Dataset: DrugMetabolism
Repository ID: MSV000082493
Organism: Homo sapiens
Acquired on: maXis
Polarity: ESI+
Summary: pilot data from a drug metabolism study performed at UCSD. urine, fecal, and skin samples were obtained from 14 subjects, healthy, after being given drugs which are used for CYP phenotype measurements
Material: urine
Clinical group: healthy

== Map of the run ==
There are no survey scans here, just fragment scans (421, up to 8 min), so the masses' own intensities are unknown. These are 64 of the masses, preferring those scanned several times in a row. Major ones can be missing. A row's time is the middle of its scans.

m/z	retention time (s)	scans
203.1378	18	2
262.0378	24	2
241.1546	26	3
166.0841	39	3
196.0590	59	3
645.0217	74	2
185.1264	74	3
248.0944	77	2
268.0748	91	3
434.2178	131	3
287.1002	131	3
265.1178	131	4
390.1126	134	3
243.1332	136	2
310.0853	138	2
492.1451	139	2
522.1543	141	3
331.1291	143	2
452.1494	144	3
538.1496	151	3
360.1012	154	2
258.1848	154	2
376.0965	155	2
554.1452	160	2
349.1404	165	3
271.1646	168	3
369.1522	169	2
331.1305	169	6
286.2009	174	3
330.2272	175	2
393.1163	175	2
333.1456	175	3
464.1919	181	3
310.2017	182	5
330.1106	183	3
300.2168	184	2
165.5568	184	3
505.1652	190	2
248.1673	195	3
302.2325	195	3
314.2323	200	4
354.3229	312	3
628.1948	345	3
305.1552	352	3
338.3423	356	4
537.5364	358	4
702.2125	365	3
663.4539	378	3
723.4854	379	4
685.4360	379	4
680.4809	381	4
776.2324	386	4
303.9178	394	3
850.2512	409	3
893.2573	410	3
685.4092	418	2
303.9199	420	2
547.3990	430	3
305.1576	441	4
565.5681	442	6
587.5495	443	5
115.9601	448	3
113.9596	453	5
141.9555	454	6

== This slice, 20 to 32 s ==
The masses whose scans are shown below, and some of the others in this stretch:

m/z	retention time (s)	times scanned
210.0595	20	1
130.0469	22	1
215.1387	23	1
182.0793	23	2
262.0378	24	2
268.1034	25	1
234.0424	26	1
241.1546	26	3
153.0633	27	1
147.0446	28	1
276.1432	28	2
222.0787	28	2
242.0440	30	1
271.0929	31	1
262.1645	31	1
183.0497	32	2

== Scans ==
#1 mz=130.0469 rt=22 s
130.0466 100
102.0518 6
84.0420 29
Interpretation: Ion formula probably C3H9NNaO3+. A better scan would help confirm this. (p = 0.87).
Fragment ions:
130.0466 = C3H9NNaO3+ (precursor)
84.0420 = C2H7NNaO+ loss of CH2O2

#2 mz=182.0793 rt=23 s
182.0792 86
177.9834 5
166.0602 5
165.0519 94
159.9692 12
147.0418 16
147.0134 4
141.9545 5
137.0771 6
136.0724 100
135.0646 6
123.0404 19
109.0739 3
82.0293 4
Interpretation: Ion formula probably C9H12NO3+. A better scan would help confirm this.

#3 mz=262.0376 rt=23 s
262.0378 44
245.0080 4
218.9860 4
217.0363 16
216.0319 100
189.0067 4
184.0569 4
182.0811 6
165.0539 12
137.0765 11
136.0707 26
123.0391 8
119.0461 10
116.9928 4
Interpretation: [M+H]+ of C9H11NO6S, probably tyrosine O-sulfate, NC(Cc1ccc(OS(=O)(=O)O)cc1)C(=O)O. (p = 0.71). Likely class: Carboxylic acids and derivatives.
Ranked candidates for C9H11NO6S [M+H]+:
tyrosine O-sulfate, NC(Cc1ccc(OS(=O)(=O)O)cc1)C(=O)O, p=0.71
something else, p=0.29
Fragment ions:
262.0378 = C9H12NO6S+ (precursor)
245.0080 = C9H9O6S+ loss of NH3
216.0319 = C8H10NO4S+ loss of CH2O2
182.0811 = C9H12NO3+ from *Oc1ccc(CC(N)C(=O)O)cc1
165.0539 = C9H9O3+ loss of H3NO3S

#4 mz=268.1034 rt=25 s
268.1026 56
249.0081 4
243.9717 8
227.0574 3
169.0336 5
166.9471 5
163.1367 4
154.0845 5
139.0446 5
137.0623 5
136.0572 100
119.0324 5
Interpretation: [M+H]+ of C10H13N5O4, probably Adenosine, Nc1ncnc2c1ncn2C1OC(CO)C(O)C1O. (p = 0.76).
Ranked candidates for C10H13N5O4 [M+H]+:
Adenosine, Nc1ncnc2c1ncn2C1OC(CO)C(O)C1O, p=0.76
something else, p=0.24
Fragment ions:
268.1026 = C10H14N5O4+ (precursor)
169.0336 = C5H5N4O3+ loss of C5H9NO
154.0845 = C8H12NO2+
119.0324 = C4H7O4+

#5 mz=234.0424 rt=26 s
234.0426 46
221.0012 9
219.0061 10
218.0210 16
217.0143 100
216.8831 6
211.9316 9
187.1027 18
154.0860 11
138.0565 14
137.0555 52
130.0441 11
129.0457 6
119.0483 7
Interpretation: Likely formula C8H11NO5S ([M+H]+, ion C8H12NO5S+). (p = 0.93). Likely class: Organic sulfuric acids and derivatives. A better scan would help confirm this.
Ranked candidates for C8H11NO5S [M+H]+:
dopamine 3-O-sulfate, NCCc1ccc(O)c(OS(=O)(=O)O)c1, p=0.36
dopamine 4-O-sulfate, NCCc1ccc(OS(=O)(=O)O)c(O)c1, p=0.10
something else, p=0.54
Fragment ions:
234.0426 = C8H12NO5S+ (precursor)
217.0143 = C8H9O5S+ loss of NH3
154.0860 = C8H12NO2+ loss of SO3
119.0483 = C8H7O+

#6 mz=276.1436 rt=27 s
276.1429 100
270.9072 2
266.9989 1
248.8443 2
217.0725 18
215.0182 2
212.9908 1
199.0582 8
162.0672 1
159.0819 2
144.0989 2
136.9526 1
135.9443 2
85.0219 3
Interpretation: Ion formula probably C12H22NO6+. A better scan would help confirm this.

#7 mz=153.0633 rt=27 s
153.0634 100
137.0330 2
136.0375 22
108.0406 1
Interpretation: Ion formula probably C5H10N2NaO2+. A better scan would help confirm this. (p = 0.80).
Fragment ions:
153.0634 = C5H10N2NaO2+ (precursor)
137.0330 = C4H6N2NaO2+ loss of CH4
136.0375 = C5H7NNaO2+ loss of NH3
108.0406 = C4H7NNaO+ loss of CH3NO

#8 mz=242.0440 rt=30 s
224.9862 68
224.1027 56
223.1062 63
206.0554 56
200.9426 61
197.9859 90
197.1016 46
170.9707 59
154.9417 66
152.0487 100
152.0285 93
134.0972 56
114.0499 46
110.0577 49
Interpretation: Ion formula probably C8H13NNaO4S+. A better scan would help confirm this.

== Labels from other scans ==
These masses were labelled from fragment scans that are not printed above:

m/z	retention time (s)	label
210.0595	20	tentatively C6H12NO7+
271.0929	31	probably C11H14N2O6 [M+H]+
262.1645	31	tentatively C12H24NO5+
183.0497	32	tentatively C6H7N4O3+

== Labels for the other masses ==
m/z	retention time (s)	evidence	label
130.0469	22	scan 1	tentatively C3H9NNaO3+
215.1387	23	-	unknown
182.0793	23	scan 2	tentatively C9H12NO3+
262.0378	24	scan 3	likely tyrosine O-sulfate, C9H11NO6S [M+H]+
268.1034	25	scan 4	likely Adenosine, C10H13N5O4 [M+H]+
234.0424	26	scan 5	probably C8H11NO5S [M+H]+
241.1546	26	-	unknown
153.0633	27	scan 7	tentatively C5H10N2NaO2+
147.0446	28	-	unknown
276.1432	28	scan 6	tentatively C12H22NO6+
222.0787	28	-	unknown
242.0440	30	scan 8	tentatively C8H13NNaO4S+